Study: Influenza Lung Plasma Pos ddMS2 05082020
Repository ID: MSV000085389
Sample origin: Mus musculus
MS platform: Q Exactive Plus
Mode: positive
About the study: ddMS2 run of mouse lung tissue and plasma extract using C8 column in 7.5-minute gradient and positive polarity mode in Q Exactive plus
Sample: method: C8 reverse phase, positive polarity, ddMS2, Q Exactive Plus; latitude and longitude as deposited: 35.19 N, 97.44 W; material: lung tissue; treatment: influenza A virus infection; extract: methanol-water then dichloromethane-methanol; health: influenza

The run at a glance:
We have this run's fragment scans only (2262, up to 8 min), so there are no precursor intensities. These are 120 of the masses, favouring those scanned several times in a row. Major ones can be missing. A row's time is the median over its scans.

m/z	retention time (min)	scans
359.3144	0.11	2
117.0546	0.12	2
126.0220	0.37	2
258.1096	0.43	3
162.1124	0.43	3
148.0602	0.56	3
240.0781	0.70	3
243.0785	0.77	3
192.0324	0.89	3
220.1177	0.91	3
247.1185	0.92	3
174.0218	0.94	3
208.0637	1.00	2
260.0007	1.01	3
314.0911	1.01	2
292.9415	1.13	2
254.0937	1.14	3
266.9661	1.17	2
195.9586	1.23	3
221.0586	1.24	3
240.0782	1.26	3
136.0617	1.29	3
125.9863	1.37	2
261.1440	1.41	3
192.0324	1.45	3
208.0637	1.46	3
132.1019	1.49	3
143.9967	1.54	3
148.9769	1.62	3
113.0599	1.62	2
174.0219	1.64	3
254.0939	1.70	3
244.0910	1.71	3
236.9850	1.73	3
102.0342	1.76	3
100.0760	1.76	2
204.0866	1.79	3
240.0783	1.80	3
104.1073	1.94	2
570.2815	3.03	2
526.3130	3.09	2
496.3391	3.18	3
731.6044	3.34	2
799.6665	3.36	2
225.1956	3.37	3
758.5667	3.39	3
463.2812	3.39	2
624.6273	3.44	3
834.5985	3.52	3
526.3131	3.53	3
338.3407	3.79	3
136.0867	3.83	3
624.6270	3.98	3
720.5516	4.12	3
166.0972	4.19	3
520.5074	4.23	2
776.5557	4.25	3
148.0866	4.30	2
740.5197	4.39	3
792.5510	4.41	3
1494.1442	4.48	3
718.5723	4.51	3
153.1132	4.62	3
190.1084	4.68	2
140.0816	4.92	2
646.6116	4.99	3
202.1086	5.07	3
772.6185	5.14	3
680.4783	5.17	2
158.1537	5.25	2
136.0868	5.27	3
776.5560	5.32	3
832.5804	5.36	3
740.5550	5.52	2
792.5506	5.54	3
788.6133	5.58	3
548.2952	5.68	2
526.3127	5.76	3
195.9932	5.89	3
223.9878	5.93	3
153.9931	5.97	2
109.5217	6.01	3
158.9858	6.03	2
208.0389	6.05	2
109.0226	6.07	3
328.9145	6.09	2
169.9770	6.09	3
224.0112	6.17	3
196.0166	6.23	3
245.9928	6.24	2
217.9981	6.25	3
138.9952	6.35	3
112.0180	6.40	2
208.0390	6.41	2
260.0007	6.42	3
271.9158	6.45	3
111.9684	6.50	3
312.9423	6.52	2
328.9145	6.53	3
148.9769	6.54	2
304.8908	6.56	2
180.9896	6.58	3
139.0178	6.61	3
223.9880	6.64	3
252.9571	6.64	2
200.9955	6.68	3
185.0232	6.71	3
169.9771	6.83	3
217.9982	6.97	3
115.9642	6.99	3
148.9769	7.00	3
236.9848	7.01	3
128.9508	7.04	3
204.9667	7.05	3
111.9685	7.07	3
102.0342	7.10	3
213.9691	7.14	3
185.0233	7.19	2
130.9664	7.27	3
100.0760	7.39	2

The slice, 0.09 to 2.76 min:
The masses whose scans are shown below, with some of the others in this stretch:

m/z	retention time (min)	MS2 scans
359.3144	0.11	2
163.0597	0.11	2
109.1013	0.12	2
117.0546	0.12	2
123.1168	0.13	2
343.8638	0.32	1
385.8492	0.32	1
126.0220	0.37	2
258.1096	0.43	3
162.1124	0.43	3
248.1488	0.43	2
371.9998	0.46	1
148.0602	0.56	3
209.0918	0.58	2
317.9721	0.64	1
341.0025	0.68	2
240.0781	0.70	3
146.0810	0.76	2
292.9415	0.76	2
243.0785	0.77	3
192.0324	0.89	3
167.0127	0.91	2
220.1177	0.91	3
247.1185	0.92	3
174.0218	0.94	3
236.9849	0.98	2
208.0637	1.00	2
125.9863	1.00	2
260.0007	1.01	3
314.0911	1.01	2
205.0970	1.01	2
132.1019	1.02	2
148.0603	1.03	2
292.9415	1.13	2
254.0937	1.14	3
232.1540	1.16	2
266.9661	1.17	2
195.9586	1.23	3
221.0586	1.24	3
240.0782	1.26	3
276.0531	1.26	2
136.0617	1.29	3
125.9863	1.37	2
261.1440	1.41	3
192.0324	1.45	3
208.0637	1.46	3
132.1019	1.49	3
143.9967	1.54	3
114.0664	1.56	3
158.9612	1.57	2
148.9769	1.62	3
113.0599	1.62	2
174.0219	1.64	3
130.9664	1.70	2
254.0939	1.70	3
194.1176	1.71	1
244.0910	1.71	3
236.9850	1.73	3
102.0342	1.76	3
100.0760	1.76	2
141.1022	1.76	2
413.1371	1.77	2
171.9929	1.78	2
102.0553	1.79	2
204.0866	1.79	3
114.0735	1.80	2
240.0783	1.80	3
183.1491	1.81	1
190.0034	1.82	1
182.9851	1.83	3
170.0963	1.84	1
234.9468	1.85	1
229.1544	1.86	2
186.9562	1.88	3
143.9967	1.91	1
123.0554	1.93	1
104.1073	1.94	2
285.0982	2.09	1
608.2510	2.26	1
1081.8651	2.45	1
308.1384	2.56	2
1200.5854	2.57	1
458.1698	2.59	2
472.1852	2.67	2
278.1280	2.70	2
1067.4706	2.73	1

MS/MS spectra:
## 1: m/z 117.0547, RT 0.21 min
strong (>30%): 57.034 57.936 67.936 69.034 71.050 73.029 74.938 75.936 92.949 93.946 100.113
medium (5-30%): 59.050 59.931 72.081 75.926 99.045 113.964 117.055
Best ion formula, uncertain: C5H9O3+. Some main peaks are unassigned, so the spectrum may be mixed.

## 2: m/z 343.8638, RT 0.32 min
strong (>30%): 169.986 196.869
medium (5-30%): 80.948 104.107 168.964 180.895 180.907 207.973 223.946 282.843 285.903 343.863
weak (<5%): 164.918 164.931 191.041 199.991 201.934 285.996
Likely inorganic or metal-containing ion.

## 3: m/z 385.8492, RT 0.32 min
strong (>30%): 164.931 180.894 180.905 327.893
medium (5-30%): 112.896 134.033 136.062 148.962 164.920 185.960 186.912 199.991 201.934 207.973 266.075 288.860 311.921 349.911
Likely inorganic or metal-containing ion.

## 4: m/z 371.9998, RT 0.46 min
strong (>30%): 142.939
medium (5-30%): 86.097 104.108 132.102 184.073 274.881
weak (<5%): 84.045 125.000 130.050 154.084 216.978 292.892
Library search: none. No confident formula. Low-mass fragments fit 104.108 C5H14NO+, 86.097 C5H12N+.

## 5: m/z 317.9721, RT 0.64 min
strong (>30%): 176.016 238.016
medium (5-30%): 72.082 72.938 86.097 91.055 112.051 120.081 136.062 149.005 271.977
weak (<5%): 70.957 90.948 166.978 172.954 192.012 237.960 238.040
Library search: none. Ranked ion formulas (unconfirmed): C10H7FNO6P2+ 0.13. Mass differences fit SO3 to 238.016. Low-mass fragments fit 112.051 C4H6N3O+, 91.055 C7H7+, 86.097 C5H12N+, 72.082 C4H10N+.

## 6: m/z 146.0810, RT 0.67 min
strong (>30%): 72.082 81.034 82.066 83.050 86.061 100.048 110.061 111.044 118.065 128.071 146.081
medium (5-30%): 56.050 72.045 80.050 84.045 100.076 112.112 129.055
Best ion formula, uncertain: C6H12NO3+.
Peak assignments: 56.050 C3H6N+ (C3H6O3 lost); 72.045 C3H6NO+ (C3H6O2 lost); 72.082 C4H10N+ (C2H2O3 lost); 80.050 C5H6N+; 81.034 C5H5O+; 82.066 C5H8N+ (CH2O2 + H2O lost); 83.050 C5H7O+ (CH5NO2 lost); 84.045 C4H6NO+ (C2H6O2 lost); 86.061 C4H8NO+ (C2H4O2 lost); 100.076 C5H10NO+ (CH2O2 lost); 110.061 C6H8NO+ (2 H2O lost); 111.044 C6H7O2+ (H2O + NH3 lost); 128.071 C6H10NO2+ (H2O lost); 129.055 C6H9O3+ (NH3 lost); 146.081 C6H12NO3+ precursor

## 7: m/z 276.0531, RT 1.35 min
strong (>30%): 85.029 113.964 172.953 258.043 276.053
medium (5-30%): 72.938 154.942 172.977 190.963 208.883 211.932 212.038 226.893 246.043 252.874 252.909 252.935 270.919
Likely inorganic or metal-containing ion.

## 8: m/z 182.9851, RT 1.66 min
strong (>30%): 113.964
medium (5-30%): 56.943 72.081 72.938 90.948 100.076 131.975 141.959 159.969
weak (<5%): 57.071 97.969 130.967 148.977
Likely inorganic or metal-containing ion.

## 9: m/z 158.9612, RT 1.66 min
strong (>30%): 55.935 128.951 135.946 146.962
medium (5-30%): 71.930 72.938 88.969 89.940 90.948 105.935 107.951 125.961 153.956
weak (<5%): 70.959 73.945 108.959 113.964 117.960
Likely inorganic or metal-containing ion.

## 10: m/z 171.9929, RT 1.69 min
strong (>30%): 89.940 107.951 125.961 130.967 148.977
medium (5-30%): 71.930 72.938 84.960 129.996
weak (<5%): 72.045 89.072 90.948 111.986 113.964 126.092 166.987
Likely inorganic or metal-containing ion.

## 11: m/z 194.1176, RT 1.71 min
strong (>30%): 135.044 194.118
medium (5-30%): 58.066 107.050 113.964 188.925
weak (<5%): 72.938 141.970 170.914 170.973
Ion C11H16NO2+, likely [M]+ of C11H16NO2; structure open.
Candidates for C11H16NO2 [M]+, with the chance of each: (4-carboxyphenyl)methyl-trimethylazanium, C[N+](C)(C)Cc1ccc(C(=O)O)cc1 (0.57); (3-carboxyphenyl)methyl-trimethylazanium, C[N+](C)(C)Cc1cccc(C(=O)O)c1 (0.06); something else (0.37)
Peak assignments: 58.066 C3H8N+; 107.050 C7H7O+ (C4H9NO lost); 135.044 C8H7O2+ (C3H9N lost); 194.118 C11H16NO2+ precursor

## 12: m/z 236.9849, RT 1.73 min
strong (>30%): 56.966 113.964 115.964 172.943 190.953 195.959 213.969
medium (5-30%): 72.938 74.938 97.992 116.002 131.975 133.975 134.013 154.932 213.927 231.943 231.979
Likely inorganic or metal-containing ion.

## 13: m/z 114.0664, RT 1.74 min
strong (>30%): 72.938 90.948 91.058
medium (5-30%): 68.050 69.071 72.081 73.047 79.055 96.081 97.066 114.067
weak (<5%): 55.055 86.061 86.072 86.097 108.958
Best ion formula, uncertain: C4H8N3O+. A better scan would help confirm this.

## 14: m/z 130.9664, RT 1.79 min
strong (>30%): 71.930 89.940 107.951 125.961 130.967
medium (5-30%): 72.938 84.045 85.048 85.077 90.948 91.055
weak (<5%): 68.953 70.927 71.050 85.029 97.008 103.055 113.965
Likely inorganic or metal-containing ion.

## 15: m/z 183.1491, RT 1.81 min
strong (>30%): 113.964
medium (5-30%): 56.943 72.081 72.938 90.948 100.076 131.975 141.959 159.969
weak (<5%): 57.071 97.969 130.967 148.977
Likely inorganic or metal-containing ion.

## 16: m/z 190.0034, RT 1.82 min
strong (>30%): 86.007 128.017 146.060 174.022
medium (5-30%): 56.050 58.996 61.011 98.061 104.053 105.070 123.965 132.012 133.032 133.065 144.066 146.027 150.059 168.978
Likely inorganic or metal-containing ion. A better scan would help confirm this.

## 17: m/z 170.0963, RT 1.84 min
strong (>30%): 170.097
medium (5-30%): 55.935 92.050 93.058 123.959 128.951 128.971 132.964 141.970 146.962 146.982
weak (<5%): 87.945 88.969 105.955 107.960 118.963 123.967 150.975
Ion formula C12H12N+; adduct and structure open.

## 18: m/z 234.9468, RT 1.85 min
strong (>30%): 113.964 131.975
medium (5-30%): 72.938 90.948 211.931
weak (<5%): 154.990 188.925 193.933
Likely inorganic or metal-containing ion.

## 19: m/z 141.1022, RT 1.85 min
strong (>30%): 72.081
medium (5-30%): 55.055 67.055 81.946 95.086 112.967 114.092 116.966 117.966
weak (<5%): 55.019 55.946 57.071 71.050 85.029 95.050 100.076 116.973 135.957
Ion C7H13N2O+, likely [M+H]+ of C7H12N2O; structure open.
Peak assignments: 55.055 C4H7+ (C3H6N2O lost); 57.071 C4H9+ (C3H4N2O lost); 67.055 C5H7+ (C2H6N2O lost); 71.050 C4H7O+ (C3H6N2 lost); 72.081 C4H10N+ (C3H3NO lost); 95.050 C6H7O+ (CH6N2 lost); 114.092 C6H12NO+ (HCN lost)

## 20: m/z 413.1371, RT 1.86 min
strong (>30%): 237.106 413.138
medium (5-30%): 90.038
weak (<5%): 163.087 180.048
Ion C18H25N2O7S+, likely [M+H]+ of C18H24N2O7S; structure open. Class: Organooxygen compounds.
Candidates for C18H24N2O7S [M+H]+, with the chance of each: Cc1cc(OC2OC(C(=O)O)C(O)C(O)C2O)cc(C)c1NC1=NCCCS1 (0.28); Cc1ccc(OC2OC(C(=O)O)C(O)C(O)C2O)c(C)c1NC1=NCCCS1 (0.26); something else (0.46)
Peak assignments: 90.038 C3H8NS+; 237.106 C12H17N2OS+; 413.138 C18H25N2O7S+ precursor

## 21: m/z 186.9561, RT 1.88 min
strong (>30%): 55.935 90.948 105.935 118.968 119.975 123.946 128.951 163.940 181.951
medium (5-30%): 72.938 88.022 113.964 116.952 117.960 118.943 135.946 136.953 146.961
Likely inorganic or metal-containing ion.

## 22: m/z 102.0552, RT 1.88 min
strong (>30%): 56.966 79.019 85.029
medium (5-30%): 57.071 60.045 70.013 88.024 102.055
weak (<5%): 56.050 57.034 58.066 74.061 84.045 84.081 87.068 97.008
Best ion formula, uncertain: C4H8NO2+. Some main peaks are unassigned, so the spectrum may be mixed.

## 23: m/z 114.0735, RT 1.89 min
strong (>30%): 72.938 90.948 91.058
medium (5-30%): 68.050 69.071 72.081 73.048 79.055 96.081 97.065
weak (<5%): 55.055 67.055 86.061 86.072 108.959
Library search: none. No confident formula.

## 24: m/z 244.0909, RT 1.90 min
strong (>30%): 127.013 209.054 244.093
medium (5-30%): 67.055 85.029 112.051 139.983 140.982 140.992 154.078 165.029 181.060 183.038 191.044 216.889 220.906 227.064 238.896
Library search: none. Ranked ion formulas (unconfirmed): C7H15N3NaO5+ 0.14. Mass differences fit H2O + NH3 to 209.054. Low-mass fragments fit 85.029 C4H5O2+.

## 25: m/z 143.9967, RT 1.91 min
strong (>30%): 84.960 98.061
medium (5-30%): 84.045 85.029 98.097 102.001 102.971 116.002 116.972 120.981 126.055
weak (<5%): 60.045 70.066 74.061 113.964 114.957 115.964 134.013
Likely inorganic or metal-containing ion.

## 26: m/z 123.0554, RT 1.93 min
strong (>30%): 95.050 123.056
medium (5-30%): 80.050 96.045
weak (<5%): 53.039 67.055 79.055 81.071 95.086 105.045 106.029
Ion formula C6H7N2O+; adduct and structure open.

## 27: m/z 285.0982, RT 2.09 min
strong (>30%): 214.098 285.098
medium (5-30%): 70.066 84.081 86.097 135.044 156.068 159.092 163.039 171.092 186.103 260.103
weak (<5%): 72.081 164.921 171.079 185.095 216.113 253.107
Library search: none. No confident formula. Low-mass fragments fit 171.092 C11H11N2+, 159.092 C10H11N2+, 84.081 C5H10N+, 72.081 C4H10N+, 70.066 C4H8N+. Possible markers: 159.092 (tryptophan immonium), 84.081 (lysine or pipecolate immonium), 70.066 (proline immonium).

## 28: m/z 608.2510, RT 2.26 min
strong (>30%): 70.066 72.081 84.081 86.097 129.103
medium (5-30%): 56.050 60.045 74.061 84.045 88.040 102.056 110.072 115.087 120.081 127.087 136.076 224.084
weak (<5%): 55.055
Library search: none. Ranked ion formulas (unconfirmed): C21H42N3O17+ 0.18. Low-mass fragments fit 120.081 C8H10N+, 115.087 C5H11N2O+, 110.072 C5H8N3+, 102.056 C4H8NO2+, 88.040 C3H6NO2+, 86.097 C5H12N+, 84.081 C5H10N+, 84.045 C4H6NO+, 74.061 C3H8NO+, 72.081 C4H10N+, 70.066 C4H8N+, 60.045 C2H6NO+, 56.050 C3H6N+. Possible markers: 120.081 (phenylalanine immonium), 110.072 (histidine immonium), 86.097 (leucine or isoleucine immonium).

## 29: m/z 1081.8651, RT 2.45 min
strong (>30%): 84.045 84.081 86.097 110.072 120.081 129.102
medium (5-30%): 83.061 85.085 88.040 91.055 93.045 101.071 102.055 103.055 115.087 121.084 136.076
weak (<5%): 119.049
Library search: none. No confident formula. Low-mass fragments fit 120.081 C8H10N+, 115.087 C5H11N2O+, 110.072 C5H8N3+, 103.055 C8H7+, 102.055 C4H8NO2+, 101.071 C4H9N2O+, 93.045 C5H5N2+, 91.055 C7H7+, 88.040 C3H6NO2+, 86.097 C5H12N+, 84.081 C5H10N+, 84.045 C4H6NO+, 83.061 C4H7N2+. Possible markers: 120.081 (phenylalanine immonium), 110.072 (histidine immonium), 91.055 (benzyl or tropylium).

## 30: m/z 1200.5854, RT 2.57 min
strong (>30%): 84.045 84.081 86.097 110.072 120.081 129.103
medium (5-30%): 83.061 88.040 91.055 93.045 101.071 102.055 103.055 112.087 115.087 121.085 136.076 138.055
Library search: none. No confident formula. Low-mass fragments fit 120.081 C8H10N+, 115.087 C5H11N2O+, 112.087 C5H10N3+, 110.072 C5H8N3+, 103.055 C8H7+, 102.055 C4H8NO2+, 101.071 C4H9N2O+, 93.045 C5H5N2+, 91.055 C7H7+, 88.040 C3H6NO2+, 86.097 C5H12N+, 84.081 C5H10N+, 84.045 C4H6NO+, 83.061 C4H7N2+. Possible markers: 120.081 (phenylalanine immonium), 110.072 (histidine immonium), 91.055 (benzyl or tropylium).

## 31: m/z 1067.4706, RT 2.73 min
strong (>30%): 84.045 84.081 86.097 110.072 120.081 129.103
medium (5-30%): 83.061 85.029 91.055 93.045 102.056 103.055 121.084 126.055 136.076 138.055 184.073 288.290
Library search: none. No confident formula. Low-mass fragments fit 120.081 C8H10N+, 110.072 C5H8N3+, 103.055 C8H7+, 102.056 C4H8NO2+, 93.045 C5H5N2+, 91.055 C7H7+, 86.097 C5H12N+, 85.029 C4H5O2+, 84.081 C5H10N+, 84.045 C4H6NO+, 83.061 C4H7N2+. Possible markers: 120.081 (phenylalanine immonium), 110.072 (histidine immonium), 84.081 (lysine or pipecolate immonium).

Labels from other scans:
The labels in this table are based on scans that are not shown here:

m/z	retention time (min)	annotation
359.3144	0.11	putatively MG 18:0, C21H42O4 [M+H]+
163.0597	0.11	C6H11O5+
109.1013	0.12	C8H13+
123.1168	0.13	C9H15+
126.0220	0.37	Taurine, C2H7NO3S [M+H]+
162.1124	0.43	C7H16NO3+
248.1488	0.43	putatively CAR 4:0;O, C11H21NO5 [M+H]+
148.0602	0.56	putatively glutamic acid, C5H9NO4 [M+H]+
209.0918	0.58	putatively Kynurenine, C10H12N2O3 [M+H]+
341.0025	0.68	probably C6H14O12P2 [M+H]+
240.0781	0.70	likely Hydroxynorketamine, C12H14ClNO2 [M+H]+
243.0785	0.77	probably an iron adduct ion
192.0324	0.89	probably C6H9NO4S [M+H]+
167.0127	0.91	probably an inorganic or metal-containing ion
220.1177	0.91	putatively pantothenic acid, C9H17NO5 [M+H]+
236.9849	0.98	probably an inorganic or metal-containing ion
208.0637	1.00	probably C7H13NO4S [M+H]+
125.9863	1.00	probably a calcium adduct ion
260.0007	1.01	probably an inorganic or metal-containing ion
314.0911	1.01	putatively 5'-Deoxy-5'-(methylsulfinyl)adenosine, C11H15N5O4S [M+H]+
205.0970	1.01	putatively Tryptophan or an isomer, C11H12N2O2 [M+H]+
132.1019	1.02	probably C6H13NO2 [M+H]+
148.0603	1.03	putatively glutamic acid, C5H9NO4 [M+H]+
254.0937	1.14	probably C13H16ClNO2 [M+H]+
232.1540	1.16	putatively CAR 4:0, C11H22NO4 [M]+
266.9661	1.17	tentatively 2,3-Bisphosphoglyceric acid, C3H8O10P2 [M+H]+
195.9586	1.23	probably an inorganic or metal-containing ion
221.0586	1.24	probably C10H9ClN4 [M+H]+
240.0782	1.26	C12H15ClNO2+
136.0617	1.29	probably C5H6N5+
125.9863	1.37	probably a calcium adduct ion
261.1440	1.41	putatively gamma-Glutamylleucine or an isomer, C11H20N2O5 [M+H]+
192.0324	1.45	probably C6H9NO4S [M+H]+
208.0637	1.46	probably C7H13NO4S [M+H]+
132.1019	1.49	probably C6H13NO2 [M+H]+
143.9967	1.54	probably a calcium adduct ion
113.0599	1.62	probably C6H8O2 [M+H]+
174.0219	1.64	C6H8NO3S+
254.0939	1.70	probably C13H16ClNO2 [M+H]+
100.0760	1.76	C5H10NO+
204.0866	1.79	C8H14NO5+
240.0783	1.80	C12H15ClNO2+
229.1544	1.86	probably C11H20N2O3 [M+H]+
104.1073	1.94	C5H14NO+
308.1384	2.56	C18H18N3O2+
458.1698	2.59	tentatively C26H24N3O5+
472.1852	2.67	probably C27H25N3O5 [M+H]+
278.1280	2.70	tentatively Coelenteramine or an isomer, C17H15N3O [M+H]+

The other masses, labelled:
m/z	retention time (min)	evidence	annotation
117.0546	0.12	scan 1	tentatively C5H9O3+ (the spectrum may be mixed)
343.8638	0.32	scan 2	probably an inorganic or metal-containing ion
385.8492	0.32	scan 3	probably an inorganic or metal-containing ion
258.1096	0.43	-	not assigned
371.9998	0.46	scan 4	not assigned
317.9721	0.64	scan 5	not assigned
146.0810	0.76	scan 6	tentatively C6H12NO3+
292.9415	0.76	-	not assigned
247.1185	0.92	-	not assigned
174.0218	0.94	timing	probably [M+H-H2O]+ of the molecule that gives 192.0324 (C6H9NO4S)
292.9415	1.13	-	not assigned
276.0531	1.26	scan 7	probably an inorganic or metal-containing ion
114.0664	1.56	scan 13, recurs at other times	tentatively C4H8N3O+ (perhaps background, or a peak's tail)
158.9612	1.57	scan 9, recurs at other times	probably an inorganic or metal-containing ion (perhaps background, or a peak's tail)
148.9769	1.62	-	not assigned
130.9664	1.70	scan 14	probably an inorganic or metal-containing ion
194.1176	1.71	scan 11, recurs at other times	probably C11H16NO2 [M]+ (perhaps background, or a peak's tail)
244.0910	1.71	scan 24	not assigned
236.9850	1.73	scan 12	probably an inorganic or metal-containing ion
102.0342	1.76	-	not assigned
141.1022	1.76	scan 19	probably C7H12N2O [M+H]+
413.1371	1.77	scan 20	probably C18H24N2O7S [M+H]+
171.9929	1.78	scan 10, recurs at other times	probably an inorganic or metal-containing ion (perhaps background, or a peak's tail)
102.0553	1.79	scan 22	tentatively C4H8NO2+ (the spectrum may be mixed)
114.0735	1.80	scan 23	not assigned
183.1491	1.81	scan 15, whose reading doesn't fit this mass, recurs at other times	not assigned (perhaps background, or a peak's tail)
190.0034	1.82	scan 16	probably an inorganic or metal-containing ion
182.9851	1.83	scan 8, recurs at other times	probably an inorganic or metal-containing ion (perhaps background, or a peak's tail)
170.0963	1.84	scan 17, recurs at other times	probably C12H12N+ (perhaps background, or a peak's tail)
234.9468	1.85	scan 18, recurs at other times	probably an inorganic or metal-containing ion (perhaps background, or a peak's tail)
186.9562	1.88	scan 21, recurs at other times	probably an inorganic or metal-containing ion (perhaps background, or a peak's tail)
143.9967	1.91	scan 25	probably an inorganic or metal-containing ion
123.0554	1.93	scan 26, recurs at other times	probably C6H7N2O+ (perhaps background, or a peak's tail)
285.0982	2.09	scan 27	not assigned
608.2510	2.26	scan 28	not assigned
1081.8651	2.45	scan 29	not assigned
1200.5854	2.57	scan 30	not assigned
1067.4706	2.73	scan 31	not assigned

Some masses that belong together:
- At 0.89 min, 2 masses probably come from one molecule, C6H9NO4S: 192.0324 [M+H]+ and 174.0218 [M+H-H2O]+.